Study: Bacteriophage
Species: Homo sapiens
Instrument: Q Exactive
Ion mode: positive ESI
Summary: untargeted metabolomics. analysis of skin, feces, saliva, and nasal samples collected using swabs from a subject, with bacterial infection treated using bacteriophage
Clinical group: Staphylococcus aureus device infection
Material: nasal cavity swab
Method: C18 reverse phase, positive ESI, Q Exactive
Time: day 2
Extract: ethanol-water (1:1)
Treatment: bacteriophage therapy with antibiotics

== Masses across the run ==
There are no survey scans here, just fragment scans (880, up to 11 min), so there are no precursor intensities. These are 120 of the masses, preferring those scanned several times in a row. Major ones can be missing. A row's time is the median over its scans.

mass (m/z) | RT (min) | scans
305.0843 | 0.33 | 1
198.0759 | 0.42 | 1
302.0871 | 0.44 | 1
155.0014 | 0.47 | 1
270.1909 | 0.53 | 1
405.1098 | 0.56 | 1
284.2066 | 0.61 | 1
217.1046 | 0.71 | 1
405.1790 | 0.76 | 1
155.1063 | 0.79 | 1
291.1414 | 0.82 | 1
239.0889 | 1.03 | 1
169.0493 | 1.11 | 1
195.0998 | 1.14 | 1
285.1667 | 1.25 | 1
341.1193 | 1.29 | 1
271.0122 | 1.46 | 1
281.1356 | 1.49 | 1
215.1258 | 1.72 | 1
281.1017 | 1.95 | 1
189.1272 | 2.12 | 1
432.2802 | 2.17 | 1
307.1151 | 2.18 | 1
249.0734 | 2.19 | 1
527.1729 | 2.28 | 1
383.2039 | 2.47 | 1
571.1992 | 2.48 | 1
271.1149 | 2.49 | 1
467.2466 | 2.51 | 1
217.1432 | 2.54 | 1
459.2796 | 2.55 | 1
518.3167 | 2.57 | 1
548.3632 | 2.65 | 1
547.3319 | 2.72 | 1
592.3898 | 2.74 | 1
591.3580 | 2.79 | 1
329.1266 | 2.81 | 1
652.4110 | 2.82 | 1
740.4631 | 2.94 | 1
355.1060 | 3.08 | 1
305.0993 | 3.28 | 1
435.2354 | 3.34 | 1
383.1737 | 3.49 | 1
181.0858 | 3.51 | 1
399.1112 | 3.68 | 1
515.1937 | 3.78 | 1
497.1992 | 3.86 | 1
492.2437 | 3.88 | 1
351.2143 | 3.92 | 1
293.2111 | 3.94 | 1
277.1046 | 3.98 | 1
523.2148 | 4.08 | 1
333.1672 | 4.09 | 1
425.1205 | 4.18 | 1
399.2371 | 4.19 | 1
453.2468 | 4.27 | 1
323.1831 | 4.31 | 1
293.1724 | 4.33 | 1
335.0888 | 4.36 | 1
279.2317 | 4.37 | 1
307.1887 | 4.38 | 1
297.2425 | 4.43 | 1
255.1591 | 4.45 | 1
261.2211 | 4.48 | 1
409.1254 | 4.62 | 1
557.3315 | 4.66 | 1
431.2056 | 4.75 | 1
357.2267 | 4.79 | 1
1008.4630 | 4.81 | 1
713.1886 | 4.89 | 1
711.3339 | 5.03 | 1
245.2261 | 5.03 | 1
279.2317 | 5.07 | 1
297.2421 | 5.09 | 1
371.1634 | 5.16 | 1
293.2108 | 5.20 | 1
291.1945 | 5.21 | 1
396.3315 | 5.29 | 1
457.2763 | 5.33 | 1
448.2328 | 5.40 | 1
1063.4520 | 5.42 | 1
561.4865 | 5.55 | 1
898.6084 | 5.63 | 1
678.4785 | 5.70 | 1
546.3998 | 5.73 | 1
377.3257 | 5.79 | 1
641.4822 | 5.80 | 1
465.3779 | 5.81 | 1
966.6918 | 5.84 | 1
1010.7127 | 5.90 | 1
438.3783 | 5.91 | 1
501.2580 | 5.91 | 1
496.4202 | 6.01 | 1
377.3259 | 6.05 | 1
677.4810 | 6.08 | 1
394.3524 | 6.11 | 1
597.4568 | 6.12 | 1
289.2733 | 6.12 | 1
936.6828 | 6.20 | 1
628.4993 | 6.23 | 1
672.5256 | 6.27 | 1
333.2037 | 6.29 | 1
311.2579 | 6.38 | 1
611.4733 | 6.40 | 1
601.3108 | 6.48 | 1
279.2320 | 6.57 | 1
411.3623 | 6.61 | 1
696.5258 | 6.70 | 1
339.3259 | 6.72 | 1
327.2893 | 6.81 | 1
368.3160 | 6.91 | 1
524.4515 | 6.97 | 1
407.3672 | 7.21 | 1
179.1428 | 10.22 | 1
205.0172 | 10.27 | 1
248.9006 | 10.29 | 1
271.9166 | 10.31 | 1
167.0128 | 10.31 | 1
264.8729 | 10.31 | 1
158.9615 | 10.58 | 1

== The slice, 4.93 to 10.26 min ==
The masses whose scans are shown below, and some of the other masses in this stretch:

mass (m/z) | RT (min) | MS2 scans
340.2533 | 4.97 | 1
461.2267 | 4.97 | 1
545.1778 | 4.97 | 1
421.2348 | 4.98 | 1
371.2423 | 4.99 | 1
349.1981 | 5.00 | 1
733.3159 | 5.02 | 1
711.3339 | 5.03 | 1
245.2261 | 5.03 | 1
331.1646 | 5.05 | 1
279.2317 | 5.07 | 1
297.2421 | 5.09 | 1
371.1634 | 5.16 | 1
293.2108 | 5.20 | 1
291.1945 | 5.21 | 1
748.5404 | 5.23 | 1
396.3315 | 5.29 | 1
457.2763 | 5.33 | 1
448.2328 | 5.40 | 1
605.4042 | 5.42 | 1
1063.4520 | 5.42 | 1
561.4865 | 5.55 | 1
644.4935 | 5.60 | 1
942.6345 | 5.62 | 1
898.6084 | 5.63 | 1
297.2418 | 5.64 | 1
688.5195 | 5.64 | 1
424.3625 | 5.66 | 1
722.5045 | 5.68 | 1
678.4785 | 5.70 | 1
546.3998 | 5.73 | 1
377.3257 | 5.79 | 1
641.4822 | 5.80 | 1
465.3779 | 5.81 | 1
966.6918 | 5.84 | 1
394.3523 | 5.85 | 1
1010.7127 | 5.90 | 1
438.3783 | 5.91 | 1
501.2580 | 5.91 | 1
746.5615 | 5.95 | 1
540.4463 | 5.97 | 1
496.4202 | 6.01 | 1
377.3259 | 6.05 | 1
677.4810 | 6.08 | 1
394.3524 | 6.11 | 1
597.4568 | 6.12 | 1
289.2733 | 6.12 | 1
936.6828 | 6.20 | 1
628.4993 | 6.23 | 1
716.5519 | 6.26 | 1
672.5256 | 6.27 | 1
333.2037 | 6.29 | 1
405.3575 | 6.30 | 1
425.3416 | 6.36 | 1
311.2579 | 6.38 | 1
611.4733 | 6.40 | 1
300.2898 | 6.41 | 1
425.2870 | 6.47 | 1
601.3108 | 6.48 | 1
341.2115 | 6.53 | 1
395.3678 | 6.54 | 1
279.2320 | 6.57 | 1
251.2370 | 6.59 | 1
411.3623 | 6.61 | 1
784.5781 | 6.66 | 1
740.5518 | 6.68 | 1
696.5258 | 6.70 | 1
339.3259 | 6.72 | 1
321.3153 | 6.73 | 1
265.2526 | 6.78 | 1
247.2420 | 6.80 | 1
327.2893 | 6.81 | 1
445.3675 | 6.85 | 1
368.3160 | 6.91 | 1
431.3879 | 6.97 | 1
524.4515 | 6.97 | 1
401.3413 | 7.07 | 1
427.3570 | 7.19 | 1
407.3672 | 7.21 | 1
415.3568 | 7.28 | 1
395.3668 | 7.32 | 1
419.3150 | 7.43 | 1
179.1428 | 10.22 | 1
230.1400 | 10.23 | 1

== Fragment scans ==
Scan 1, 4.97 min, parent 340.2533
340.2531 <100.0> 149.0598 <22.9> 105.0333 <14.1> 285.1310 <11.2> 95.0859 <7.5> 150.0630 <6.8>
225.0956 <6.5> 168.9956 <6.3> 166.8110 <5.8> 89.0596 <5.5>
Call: Fragments with one fitting formula: 95.0859 C7H11+, 89.0596 C4H9O2+. Often a marker: 89.0596 (polyethylene glycol unit); isomers are possible. Formula: undetermined. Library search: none.

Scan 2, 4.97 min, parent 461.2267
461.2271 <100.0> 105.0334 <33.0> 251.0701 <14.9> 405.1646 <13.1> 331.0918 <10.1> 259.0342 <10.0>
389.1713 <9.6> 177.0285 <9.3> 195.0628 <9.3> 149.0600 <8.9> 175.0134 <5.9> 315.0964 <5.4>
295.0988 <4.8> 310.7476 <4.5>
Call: Ion formula probably C20H39NaO8P+. Another ion of the same compound would help confirm this. Confidence 0.65.
Peak formulas, by exact mass: m/z 461.2271 C20H39NaO8P+ precursor; m/z 405.1646 C16H31NaO8P+ loss of C4H8; m/z 331.0918 C12H21NaO7P+; m/z 315.0964 C12H21NaO6P+; m/z 259.0342 C8H13NaO6P+; m/z 195.0628 C8H12NaO4+; m/z 177.0285 C4H11NaO4P+; m/z 175.0134 C4H9NaO4P+; m/z 149.0600 C9H9O2+; m/z 105.0334 C7H5O+

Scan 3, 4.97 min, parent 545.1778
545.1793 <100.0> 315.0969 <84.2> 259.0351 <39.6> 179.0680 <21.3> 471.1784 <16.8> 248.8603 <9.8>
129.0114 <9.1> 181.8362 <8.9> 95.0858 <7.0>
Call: Precursor loses C2H2O3 to 471.1784. Fragments with one fitting formula: 95.0858 C7H11+. Formula: undetermined. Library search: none.

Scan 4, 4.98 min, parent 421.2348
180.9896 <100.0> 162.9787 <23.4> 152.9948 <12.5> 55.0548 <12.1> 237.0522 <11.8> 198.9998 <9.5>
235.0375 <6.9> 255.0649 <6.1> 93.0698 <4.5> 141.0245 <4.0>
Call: Ion formula probably C20H38O7P+. Another ion of the same compound would help confirm this. Confidence 0.67.
Peak formulas, by exact mass: m/z 237.0522 C8H14O6P+; m/z 235.0375 C8H12O6P+; m/z 198.9998 C4H8O7P+; m/z 180.9896 C4H6O6P+; m/z 162.9787 C4H4O5P+; m/z 152.9948 C3H6O5P+; m/z 93.0698 C7H9+; m/z 55.0548 C4H7+

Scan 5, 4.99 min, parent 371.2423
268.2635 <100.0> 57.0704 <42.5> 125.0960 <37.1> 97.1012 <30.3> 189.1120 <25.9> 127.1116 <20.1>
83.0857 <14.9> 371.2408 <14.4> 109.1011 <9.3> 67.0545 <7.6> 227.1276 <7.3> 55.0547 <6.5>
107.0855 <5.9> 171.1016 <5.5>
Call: Ion formula probably C20H35O6+. Confidence 0.77.
Peak formulas, by exact mass: m/z 371.2408 C20H35O6+ precursor; m/z 227.1276 C12H19O4+; m/z 189.1120 C9H17O4+; m/z 171.1016 C9H15O3+; m/z 127.1116 C8H15O+; m/z 125.0960 C8H13O+; m/z 109.1011 C8H13+; m/z 107.0855 C8H11+; m/z 97.1012 C7H13+; m/z 83.0857 C6H11+; m/z 67.0545 C5H7+; m/z 57.0704 C4H9+; m/z 55.0547 C4H7+

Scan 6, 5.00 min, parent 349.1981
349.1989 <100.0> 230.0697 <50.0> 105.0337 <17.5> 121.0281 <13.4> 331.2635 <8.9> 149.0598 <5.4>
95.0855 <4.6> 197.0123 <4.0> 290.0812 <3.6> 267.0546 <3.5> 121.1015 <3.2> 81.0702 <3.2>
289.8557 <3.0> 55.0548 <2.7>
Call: Ion formula probably C18H30NaO5+. Another ion of the same compound would help confirm this.

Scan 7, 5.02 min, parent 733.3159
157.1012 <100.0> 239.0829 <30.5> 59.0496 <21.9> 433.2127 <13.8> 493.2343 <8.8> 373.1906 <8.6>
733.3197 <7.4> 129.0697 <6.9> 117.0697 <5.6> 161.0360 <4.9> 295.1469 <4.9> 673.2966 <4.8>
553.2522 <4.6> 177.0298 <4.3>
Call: Fragments with one fitting formula: 157.1012 C12H13+, 129.0697 C10H9+, 117.0697 C9H9+, 59.0496 C3H7O+. Formula: undetermined. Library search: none.

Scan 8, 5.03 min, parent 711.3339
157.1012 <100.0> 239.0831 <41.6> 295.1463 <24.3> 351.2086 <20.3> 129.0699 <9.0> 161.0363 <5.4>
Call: Fragments with one fitting formula: 157.1012 C12H13+, 129.0699 C10H9+. Formula: undetermined. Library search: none.

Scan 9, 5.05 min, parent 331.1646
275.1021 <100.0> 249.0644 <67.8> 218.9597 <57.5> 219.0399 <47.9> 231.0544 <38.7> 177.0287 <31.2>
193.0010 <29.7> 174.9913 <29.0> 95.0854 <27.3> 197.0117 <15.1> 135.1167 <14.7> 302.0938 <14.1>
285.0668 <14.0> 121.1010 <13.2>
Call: Precursor loses C4H8 to 275.1021. Fragments with one fitting formula: 135.1167 C10H15+, 121.1010 C9H13+, 95.0854 C7H11+. Formula: undetermined. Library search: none.

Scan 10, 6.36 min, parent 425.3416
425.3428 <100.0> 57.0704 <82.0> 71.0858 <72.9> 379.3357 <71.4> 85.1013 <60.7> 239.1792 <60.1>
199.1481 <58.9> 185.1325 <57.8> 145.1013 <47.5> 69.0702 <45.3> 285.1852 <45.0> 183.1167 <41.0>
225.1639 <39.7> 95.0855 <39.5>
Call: Composition C29H45O2+; not identified further. Confidence 0.93.
Peak formulas, by exact mass: m/z 425.3428 C29H45O2+ precursor; m/z 379.3357 C28H43+ loss of CH2O2; m/z 285.1852 C19H25O2+; m/z 239.1792 C18H23+; m/z 225.1639 C17H21+; m/z 199.1481 C15H19+; m/z 185.1325 C14H17+; m/z 183.1167 C14H15+; m/z 145.1013 C11H13+; m/z 95.0855 C7H11+; m/z 85.1013 C6H13+; m/z 71.0858 C5H11+; m/z 69.0702 C5H9+; m/z 57.0704 C4H9+

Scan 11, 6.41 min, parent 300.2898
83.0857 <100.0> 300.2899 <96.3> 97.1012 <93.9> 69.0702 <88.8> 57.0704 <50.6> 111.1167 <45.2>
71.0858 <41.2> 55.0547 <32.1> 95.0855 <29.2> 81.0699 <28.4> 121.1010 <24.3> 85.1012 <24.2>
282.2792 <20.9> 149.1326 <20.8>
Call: Composition C18H38NO2+; not identified further. Confidence 1.00. Likely class: Fatty Acyls.
Peak formulas, by exact mass: m/z 300.2899 C18H38NO2+ precursor; m/z 282.2792 C18H36NO+ loss of H2O; m/z 149.1326 C11H17+; m/z 121.1010 C9H13+; m/z 111.1167 C8H15+; m/z 97.1012 C7H13+; m/z 95.0855 C7H11+; m/z 85.1012 C6H13+; m/z 83.0857 C6H11+; m/z 81.0699 C6H9+; m/z 71.0858 C5H11+; m/z 69.0702 C5H9+; m/z 57.0704 C4H9+; m/z 55.0547 C4H7+

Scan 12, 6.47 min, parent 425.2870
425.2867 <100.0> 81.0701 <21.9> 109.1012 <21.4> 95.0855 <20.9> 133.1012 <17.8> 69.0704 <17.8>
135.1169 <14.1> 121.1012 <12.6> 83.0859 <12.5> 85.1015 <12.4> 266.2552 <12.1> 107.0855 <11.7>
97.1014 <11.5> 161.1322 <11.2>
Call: Composition C22H42NaO6+; not identified further. Another ion of the same compound would help confirm this. Confidence 0.92.
Peak formulas, by exact mass: m/z 425.2867 C22H42NaO6+ precursor; m/z 161.1322 C12H17+; m/z 135.1169 C10H15+; m/z 133.1012 C10H13+; m/z 121.1012 C9H13+; m/z 109.1012 C8H13+; m/z 107.0855 C8H11+; m/z 97.1014 C7H13+; m/z 95.0855 C7H11+; m/z 85.1015 C6H13+; m/z 83.0859 C6H11+; m/z 81.0701 C6H9+; m/z 69.0704 C5H9+

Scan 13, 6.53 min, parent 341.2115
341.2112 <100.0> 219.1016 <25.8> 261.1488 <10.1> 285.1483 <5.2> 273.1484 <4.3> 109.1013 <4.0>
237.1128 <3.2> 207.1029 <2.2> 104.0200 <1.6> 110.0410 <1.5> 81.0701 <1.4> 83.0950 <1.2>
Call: Composition C22H29O3+; not identified further. Confidence 1.00. Likely class: Benzene and substituted derivatives.
Peak formulas, by exact mass: m/z 341.2112 C22H29O3+ precursor; m/z 285.1483 C18H21O3+ loss of C4H8; m/z 273.1484 C17H21O3+ loss of C5H8; m/z 261.1488 C16H21O3+ loss of C6H8; m/z 219.1016 C13H15O3+; m/z 109.1013 C8H13+; m/z 81.0701 C6H9+

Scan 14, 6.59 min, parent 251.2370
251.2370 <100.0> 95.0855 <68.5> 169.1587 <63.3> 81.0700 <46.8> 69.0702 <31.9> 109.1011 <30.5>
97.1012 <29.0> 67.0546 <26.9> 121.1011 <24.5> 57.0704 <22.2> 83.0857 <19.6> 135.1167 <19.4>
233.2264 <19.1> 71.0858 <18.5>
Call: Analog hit: FA 18:1 | [M+H-H2O]+ | delta -14.0157 | -CH2. Ion formula C17H31O+. Treat the relationship as a lead only.
Peak formulas, by exact mass: m/z 251.2370 C17H31O+ precursor; m/z 233.2264 C17H29+ loss of H2O; m/z 135.1167 C10H15+; m/z 121.1011 C9H13+; m/z 109.1011 C8H13+; m/z 97.1012 C7H13+; m/z 95.0855 C7H11+; m/z 83.0857 C6H11+; m/z 81.0700 C6H9+; m/z 71.0858 C5H11+; m/z 69.0702 C5H9+; m/z 67.0546 C5H7+; m/z 57.0704 C4H9+

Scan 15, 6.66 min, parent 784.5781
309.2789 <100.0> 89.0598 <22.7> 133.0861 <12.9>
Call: Ion C40H82NO13+, likely [M+NH4]+ of C40H78O13; structure open. Confidence 0.98.
Peak formulas, by exact mass: m/z 309.2789 C20H37O2+; m/z 133.0861 C6H13O3+; m/z 89.0598 C4H9O2+
Candidates for C40H78O13 [M+NH4]+, with the chance of each: CCCCCCCCC=CCCCCCCCC(=O)OCCOCCOCCOCCOCCOCCOCCOCCOCCOCCOCCO (in silico): 0.20; something else: 0.80

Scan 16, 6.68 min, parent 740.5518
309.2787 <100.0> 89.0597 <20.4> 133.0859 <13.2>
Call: Ion C38H78NO12+, likely [M+NH4]+ of C38H74O12; structure open. Confidence 1.00. Likely class: Fatty Acyls.
Peak formulas, by exact mass: m/z 309.2787 C20H37O2+; m/z 133.0859 C6H13O3+; m/z 89.0597 C4H9O2+
Candidates for C38H74O12 [M+NH4]+, with the chance of each: CCCCCCCCC=CCCCCCCCC(=O)OCCOCCOCCOCCOCCOCCOCCOCCOCCOCCO (in silico): 0.22; something else: 0.78

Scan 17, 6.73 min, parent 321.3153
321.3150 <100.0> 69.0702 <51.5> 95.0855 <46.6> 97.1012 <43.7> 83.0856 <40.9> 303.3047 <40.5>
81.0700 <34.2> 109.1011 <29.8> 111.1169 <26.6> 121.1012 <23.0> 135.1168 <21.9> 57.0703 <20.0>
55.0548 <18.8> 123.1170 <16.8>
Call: Composition C22H41O+; not identified further. Confidence 1.00. Likely class: Fatty Acyls.
Peak formulas, by exact mass: m/z 321.3150 C22H41O+ precursor; m/z 303.3047 C22H39+ loss of H2O; m/z 135.1168 C10H15+; m/z 123.1170 C9H15+; m/z 121.1012 C9H13+; m/z 111.1169 C8H15+; m/z 109.1011 C8H13+; m/z 97.1012 C7H13+; m/z 95.0855 C7H11+; m/z 83.0856 C6H11+; m/z 81.0700 C6H9+; m/z 69.0702 C5H9+; m/z 57.0703 C4H9+; m/z 55.0548 C4H7+

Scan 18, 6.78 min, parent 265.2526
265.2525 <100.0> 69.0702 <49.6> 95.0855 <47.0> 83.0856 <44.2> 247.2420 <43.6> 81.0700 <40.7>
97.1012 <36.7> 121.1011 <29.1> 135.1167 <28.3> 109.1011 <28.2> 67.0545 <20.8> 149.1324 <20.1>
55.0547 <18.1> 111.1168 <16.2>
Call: Composition C18H33O+; not identified further. Confidence 1.00. Likely class: Fatty Acyls.
Peak formulas, by exact mass: m/z 265.2525 C18H33O+ precursor; m/z 247.2420 C18H31+ loss of H2O; m/z 149.1324 C11H17+; m/z 135.1167 C10H15+; m/z 121.1011 C9H13+; m/z 111.1168 C8H15+; m/z 109.1011 C8H13+; m/z 97.1012 C7H13+; m/z 95.0855 C7H11+; m/z 83.0856 C6H11+; m/z 81.0700 C6H9+; m/z 69.0702 C5H9+; m/z 67.0545 C5H7+; m/z 55.0547 C4H7+

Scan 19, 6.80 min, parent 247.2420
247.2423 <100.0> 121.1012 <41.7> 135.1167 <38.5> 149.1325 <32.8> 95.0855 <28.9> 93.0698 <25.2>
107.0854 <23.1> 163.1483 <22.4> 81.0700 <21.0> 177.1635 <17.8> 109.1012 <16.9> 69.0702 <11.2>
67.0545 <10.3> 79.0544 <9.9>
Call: Composition C18H31+; not identified further. Confidence 1.00.
Peak formulas, by exact mass: m/z 247.2423 C18H31+ precursor; m/z 177.1635 C13H21+ loss of C5H10; m/z 163.1483 C12H19+ loss of C6H12; m/z 149.1325 C11H17+ loss of C7H14; m/z 135.1167 C10H15+; m/z 121.1012 C9H13+; m/z 109.1012 C8H13+; m/z 107.0854 C8H11+; m/z 95.0855 C7H11+; m/z 93.0698 C7H9+; m/z 81.0700 C6H9+; m/z 79.0544 C6H7+; m/z 69.0702 C5H9+; m/z 67.0545 C5H7+

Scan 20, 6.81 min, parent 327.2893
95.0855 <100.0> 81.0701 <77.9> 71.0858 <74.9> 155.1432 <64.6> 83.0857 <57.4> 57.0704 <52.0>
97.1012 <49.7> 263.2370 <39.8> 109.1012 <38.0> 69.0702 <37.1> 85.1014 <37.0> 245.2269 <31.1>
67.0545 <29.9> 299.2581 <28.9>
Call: Composition C20H39O3+; not identified further. Confidence 1.00.
Peak formulas, by exact mass: m/z 299.2581 C18H35O3+ loss of C2H4; m/z 263.2370 C18H31O+; m/z 245.2269 C18H29+; m/z 155.1432 C10H19O+; m/z 109.1012 C8H13+; m/z 97.1012 C7H13+; m/z 95.0855 C7H11+; m/z 85.1014 C6H13+; m/z 83.0857 C6H11+; m/z 81.0701 C6H9+; m/z 71.0858 C5H11+; m/z 69.0702 C5H9+; m/z 67.0545 C5H7+; m/z 57.0704 C4H9+

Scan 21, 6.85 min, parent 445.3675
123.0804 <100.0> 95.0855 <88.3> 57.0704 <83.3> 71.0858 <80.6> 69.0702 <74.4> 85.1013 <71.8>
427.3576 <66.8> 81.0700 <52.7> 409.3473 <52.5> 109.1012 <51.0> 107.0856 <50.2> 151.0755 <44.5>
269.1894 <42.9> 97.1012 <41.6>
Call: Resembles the [M+H-H2O]+ spectrum of cholestan-6-oxo-3,5-diol (LMST01010126) (CC(C)CCCC(C)C1CCC2C3CC(=O)C4(O)CC(O)CCC4(C)C3CCC12C, m/z 401.3414); the precursor differs by +C2H4O. Ion formula C29H49O3+. The scaffold is a hypothesis.
Peak formulas, by exact mass: m/z 427.3576 C29H47O2+ loss of H2O; m/z 409.3473 C29H45O+ loss of 2 H2O; m/z 109.1012 C8H13+; m/z 107.0856 C8H11+; m/z 97.1012 C7H13+; m/z 95.0855 C7H11+; m/z 81.0700 C6H9+; m/z 71.0858 C5H11+; m/z 69.0702 C5H9+; m/z 57.0704 C4H9+

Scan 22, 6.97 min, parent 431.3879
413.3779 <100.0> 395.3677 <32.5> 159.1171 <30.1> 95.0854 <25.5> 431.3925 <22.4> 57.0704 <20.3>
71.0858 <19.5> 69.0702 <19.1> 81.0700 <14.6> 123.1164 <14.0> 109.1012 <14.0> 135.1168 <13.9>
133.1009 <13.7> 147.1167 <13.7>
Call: Ion C29H51O2+, likely [M+H]+ of C29H50O2; structure open. Confidence 0.95. Likely class: Steroids and steroid derivatives.
Peak formulas, by exact mass: m/z 431.3925 C29H51O2+ precursor; m/z 413.3779 C29H49O+ loss of H2O; m/z 395.3677 C29H47+ loss of 2 H2O; m/z 159.1171 C12H15+; m/z 147.1167 C11H15+; m/z 135.1168 C10H15+; m/z 133.1009 C10H13+; m/z 123.1164 C9H15+; m/z 109.1012 C8H13+; m/z 95.0854 C7H11+; m/z 81.0700 C6H9+; m/z 71.0858 C5H11+; m/z 69.0702 C5H9+; m/z 57.0704 C4H9+
Candidates for C29H50O2 [M+H]+, with the chance of each: Stigmast-4-ene-3,6-diol, CCC(CCC(C)C1CCC2C3CC(O)C4=CC(O)CCC4(C)C3CCC12C)C(C)C: 0.19; CCC(CCC(C)C1CCC2C3CC4OC45CC(O)CCC5(C)C3CCC12C)C(C)C: 0.04; 24-Ethylcholest-14-ene-3,16-diol, CCC(CCC(C)C1C(O)C=C2C3CCC4CC(O)CCC4(C)C3CCC21C)C(C)C: 0.04; something else: 0.73

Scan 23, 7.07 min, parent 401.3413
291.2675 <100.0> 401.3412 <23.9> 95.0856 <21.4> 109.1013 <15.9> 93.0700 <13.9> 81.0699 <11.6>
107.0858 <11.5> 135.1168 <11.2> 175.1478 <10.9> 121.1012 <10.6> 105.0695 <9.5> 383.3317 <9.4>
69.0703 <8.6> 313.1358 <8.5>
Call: Composition C27H45O2+; not identified further. Confidence 0.99.
Peak formulas, by exact mass: m/z 401.3412 C27H45O2+ precursor; m/z 383.3317 C27H43O+ loss of H2O; m/z 291.2675 C20H35O+; m/z 175.1478 C13H19+; m/z 135.1168 C10H15+; m/z 121.1012 C9H13+; m/z 109.1013 C8H13+; m/z 107.0858 C8H11+; m/z 105.0695 C8H9+; m/z 95.0856 C7H11+; m/z 93.0700 C7H9+; m/z 81.0699 C6H9+; m/z 69.0703 C5H9+

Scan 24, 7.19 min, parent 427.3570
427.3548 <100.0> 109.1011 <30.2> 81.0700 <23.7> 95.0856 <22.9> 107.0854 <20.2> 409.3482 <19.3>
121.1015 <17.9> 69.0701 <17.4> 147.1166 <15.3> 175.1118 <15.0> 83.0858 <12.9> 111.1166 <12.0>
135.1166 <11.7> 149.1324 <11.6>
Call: Composition C29H47O2+; not identified further. Confidence 0.98. Likely class: Steroids and steroid derivatives.
Peak formulas, by exact mass: m/z 427.3548 C29H47O2+ precursor; m/z 175.1118 C12H15O+; m/z 149.1324 C11H17+; m/z 147.1166 C11H15+; m/z 135.1166 C10H15+; m/z 121.1015 C9H13+; m/z 111.1166 C8H15+; m/z 109.1011 C8H13+; m/z 107.0854 C8H11+; m/z 95.0856 C7H11+; m/z 83.0858 C6H11+; m/z 81.0700 C6H9+; m/z 69.0701 C5H9+

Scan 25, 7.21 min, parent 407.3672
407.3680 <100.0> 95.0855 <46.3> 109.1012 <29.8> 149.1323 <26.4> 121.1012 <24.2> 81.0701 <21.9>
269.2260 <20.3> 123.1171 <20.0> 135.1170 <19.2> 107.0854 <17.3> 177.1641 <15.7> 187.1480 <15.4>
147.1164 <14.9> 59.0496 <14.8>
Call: Composition C30H47+; not identified further. Confidence 0.97.
Peak formulas, by exact mass: m/z 407.3680 C30H47+ precursor; m/z 269.2260 C20H29+; m/z 187.1480 C14H19+; m/z 177.1641 C13H21+; m/z 149.1323 C11H17+; m/z 147.1164 C11H15+; m/z 135.1170 C10H15+; m/z 123.1171 C9H15+; m/z 121.1012 C9H13+; m/z 109.1012 C8H13+; m/z 107.0854 C8H11+; m/z 95.0855 C7H11+; m/z 81.0701 C6H9+

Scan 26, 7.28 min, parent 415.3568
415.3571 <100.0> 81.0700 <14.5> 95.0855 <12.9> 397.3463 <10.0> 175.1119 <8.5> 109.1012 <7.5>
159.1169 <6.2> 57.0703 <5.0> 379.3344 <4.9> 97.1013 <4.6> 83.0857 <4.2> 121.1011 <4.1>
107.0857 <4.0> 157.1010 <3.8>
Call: Ion C28H47O2+, likely [M+H]+ of C28H46O2; structure open. Confidence 0.85. Likely class: Steroids and steroid derivatives.
Peak formulas, by exact mass: m/z 415.3571 C28H47O2+ precursor; m/z 397.3463 C28H45O+ loss of H2O; m/z 175.1119 C12H15O+; m/z 159.1169 C12H15+; m/z 157.1010 C12H13+; m/z 121.1011 C9H13+; m/z 109.1012 C8H13+; m/z 107.0857 C8H11+; m/z 97.1013 C7H13+; m/z 95.0855 C7H11+; m/z 83.0857 C6H11+; m/z 81.0700 C6H9+; m/z 57.0703 C4H9+
Candidates for C28H46O2 [M+H]+, with the chance of each: 7-Ketocampesterol, CC(C)C(C)CCC(C)C1CCC2C3C(=O)C=C4CC(O)CCC4(C)C3CCC12C: 0.12; CC(C)C(C)CCC(C)C1CCC2C3C(C=O)=C4CC(O)CCC4(C)C3CCC12C: 0.10; 5a-Campestan-3,6-dion, CC(C)C(C)CCC(C)C1CCC2C3CC(=O)C4CC(=O)CCC4(C)C3CCC12C: 0.04; CCC(CCCC1CCC2C3C(=O)C=C4CC(O)CCC4(C)C3CCC12C)C(C)C: 0.04; CC(CCCC(C)(C)C)C1CCC2C3C(=O)C=C4CC(O)CCC4(C)C3CCC12C: 0.03; something else: 0.67

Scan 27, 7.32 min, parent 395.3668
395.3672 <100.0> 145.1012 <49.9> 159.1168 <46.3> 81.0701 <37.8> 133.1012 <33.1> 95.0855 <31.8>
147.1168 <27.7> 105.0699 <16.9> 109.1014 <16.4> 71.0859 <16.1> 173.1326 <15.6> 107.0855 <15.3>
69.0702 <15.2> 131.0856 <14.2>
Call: Composition C29H47+; not identified further. Confidence 0.99. Likely class: Steroids and steroid derivatives.
Peak formulas, by exact mass: m/z 395.3672 C29H47+ precursor; m/z 173.1326 C13H17+; m/z 159.1168 C12H15+; m/z 147.1168 C11H15+; m/z 145.1012 C11H13+; m/z 133.1012 C10H13+; m/z 131.0856 C10H11+; m/z 109.1014 C8H13+; m/z 107.0855 C8H11+; m/z 105.0699 C8H9+; m/z 95.0855 C7H11+; m/z 81.0701 C6H9+; m/z 71.0859 C5H11+; m/z 69.0702 C5H9+

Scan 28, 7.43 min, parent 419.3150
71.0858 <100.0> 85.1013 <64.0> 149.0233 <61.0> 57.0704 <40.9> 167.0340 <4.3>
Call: Level 4: C26H42O4 | [M+H]+.
Peak formulas, by exact mass: m/z 167.0340 C8H7O4+; m/z 149.0233 C8H5O3+; m/z 85.1013 C6H13+; m/z 71.0858 C5H11+; m/z 57.0704 C4H9+

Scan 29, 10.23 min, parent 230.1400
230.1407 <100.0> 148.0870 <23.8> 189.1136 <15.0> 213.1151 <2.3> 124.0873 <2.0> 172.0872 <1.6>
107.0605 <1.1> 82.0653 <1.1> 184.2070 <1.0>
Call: Composition C12H16N5+; not identified further. Confidence 1.00. Likely class: Diazines.
Peak formulas, by exact mass: m/z 230.1407 C12H16N5+ precursor; m/z 189.1136 C10H13N4+ loss of C2H3N; m/z 172.0872 C10H10N3+ loss of C2H6N2; m/z 148.0870 C8H10N3+ loss of C4H6N2; m/z 124.0873 C6H10N3+; m/z 107.0605 C6H7N2+; m/z 82.0653 C5H8N+

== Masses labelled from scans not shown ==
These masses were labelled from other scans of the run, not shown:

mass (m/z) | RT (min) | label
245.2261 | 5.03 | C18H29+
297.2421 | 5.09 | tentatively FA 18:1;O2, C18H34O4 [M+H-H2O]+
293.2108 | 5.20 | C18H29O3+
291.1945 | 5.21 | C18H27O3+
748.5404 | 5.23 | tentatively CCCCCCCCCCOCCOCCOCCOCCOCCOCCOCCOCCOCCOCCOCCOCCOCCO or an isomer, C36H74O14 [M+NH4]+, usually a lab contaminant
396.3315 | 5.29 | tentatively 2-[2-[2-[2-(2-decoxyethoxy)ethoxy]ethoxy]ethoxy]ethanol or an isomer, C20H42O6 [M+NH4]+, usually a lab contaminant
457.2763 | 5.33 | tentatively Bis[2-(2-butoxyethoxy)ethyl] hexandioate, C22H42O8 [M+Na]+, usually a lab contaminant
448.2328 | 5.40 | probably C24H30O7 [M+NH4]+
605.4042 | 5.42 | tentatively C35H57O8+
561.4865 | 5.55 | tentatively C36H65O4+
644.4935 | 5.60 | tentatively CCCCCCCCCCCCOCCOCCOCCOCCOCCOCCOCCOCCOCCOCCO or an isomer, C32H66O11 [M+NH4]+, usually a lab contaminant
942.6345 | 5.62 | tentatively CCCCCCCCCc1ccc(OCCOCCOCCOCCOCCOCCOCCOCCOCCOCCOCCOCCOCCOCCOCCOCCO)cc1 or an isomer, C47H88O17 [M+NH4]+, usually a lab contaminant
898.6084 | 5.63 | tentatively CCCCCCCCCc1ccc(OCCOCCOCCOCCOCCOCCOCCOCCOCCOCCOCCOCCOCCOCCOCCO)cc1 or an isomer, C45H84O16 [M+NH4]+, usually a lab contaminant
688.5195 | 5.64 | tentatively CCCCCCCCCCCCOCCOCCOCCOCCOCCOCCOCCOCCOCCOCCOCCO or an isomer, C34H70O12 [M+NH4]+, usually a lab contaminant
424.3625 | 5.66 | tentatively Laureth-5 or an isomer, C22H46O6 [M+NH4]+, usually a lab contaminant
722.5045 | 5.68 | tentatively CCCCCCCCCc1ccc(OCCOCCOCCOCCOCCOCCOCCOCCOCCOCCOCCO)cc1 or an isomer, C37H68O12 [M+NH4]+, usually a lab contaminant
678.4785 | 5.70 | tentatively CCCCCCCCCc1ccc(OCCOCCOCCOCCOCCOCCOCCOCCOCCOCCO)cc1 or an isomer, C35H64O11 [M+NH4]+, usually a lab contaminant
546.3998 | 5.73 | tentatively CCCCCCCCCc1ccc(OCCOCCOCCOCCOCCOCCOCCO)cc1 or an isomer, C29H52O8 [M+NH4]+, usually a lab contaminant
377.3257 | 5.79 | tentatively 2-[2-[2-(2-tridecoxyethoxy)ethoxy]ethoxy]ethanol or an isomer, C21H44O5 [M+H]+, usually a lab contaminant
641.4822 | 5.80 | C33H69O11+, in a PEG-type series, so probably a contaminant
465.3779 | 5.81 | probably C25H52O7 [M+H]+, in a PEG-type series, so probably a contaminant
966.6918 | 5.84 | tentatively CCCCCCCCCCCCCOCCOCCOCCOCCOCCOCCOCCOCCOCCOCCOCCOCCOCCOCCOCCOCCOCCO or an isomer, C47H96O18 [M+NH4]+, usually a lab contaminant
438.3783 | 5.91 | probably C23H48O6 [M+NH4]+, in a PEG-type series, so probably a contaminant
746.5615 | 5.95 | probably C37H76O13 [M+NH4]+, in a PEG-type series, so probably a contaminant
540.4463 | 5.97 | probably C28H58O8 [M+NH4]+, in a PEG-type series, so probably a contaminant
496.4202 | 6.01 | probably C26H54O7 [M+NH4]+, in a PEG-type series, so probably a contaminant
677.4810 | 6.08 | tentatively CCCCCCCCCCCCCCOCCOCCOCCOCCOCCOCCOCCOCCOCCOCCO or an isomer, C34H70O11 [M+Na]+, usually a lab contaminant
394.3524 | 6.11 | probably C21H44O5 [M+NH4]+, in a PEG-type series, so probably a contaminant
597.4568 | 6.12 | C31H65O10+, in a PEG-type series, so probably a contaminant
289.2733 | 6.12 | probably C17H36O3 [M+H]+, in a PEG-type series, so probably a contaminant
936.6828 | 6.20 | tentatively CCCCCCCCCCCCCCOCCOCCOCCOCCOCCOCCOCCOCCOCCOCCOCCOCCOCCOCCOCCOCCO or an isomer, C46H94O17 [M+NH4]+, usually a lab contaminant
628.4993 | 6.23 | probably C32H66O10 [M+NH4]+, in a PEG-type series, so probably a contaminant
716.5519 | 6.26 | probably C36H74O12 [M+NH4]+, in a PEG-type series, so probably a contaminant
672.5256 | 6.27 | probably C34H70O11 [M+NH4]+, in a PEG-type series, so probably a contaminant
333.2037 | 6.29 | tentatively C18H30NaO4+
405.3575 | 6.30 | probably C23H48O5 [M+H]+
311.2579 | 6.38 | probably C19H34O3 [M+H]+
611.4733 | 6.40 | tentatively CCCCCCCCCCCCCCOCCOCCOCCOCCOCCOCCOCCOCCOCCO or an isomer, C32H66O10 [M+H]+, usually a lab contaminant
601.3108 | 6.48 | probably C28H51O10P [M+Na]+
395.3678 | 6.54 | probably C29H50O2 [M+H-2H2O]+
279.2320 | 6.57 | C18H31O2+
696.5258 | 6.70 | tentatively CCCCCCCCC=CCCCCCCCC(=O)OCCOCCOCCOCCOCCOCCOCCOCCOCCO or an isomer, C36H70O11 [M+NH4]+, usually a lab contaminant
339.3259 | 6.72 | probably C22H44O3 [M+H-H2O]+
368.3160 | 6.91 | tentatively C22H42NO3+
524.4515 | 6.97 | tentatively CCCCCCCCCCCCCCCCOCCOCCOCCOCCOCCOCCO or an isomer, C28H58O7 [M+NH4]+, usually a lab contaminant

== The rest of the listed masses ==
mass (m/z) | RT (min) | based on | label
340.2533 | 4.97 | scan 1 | unknown
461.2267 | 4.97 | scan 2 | tentatively C20H39NaO8P+
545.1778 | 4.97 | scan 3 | unknown
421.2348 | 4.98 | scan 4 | tentatively C20H38O7P+
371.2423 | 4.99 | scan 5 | tentatively C20H35O6+
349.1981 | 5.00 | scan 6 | tentatively C18H30NaO5+
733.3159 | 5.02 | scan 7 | unknown
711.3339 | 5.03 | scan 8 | unknown
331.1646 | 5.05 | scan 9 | unknown
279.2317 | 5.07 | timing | probably [M+H-2H2O]+ of the molecule that gives 297.2421 (tentatively FA 18:1;O2)
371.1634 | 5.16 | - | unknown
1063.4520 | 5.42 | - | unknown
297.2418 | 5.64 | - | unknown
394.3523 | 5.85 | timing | probably [M+NH4]+ of the molecule that gives 377.3257 (C21H44O5), usually a lab contaminant
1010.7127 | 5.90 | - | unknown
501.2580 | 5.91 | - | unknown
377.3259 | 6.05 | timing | probably [M+H]+ of the molecule that gives 394.3524 (C21H44O5), in a PEG-type series, so probably a contaminant
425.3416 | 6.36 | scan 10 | C29H45O2+
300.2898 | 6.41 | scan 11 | C18H38NO2+
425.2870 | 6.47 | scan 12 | probably C22H42NaO6+
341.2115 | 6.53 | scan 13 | C22H29O3+
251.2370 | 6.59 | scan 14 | C17H31O+
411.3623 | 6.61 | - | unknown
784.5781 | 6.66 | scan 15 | probably C40H78O13 [M+NH4]+
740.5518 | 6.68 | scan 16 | probably C38H74O12 [M+NH4]+
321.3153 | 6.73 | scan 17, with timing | probably [M+H-2H2O]+ of the molecule that gives 339.3259 (C22H44O3)
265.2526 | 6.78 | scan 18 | C18H33O+
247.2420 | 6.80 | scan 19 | C18H31+
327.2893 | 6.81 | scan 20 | C20H39O3+
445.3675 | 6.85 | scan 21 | C29H49O3+
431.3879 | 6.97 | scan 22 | probably C29H50O2 [M+H]+
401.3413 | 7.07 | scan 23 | C27H45O2+
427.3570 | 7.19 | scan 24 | C29H47O2+
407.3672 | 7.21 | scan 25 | C30H47+
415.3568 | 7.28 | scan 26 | probably C28H46O2 [M+H]+
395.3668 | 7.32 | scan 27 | C29H47+
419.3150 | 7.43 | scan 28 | probably C26H42O4 [M+H]+
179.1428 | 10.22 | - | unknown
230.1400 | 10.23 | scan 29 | C12H16N5+

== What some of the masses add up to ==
- At 5.09 min, 2 masses probably come from one molecule, tentatively FA 18:1;O2 (C18H34O4): 297.2421 [M+H-H2O]+ and 279.2317 [M+H-2H2O]+.
- At 5.79 min, 2 masses probably come from one molecule, tentatively 2-[2-[2-(2-tridecoxyethoxy)ethoxy]ethoxy]ethanol or an isomer (C21H44O5), usually a lab contaminant: 377.3257 [M+H]+ and 394.3523 [M+NH4]+.
- At 6.11 min, 2 masses probably come from one molecule, C21H44O5, in a PEG-type series, so probably a contaminant: 394.3524 [M+NH4]+ and 377.3259 [M+H]+.
- At 6.72 min, 2 masses probably come from one molecule, C22H44O3: 339.3259 [M+H-H2O]+ and 321.3153 [M+H-2H2O]+.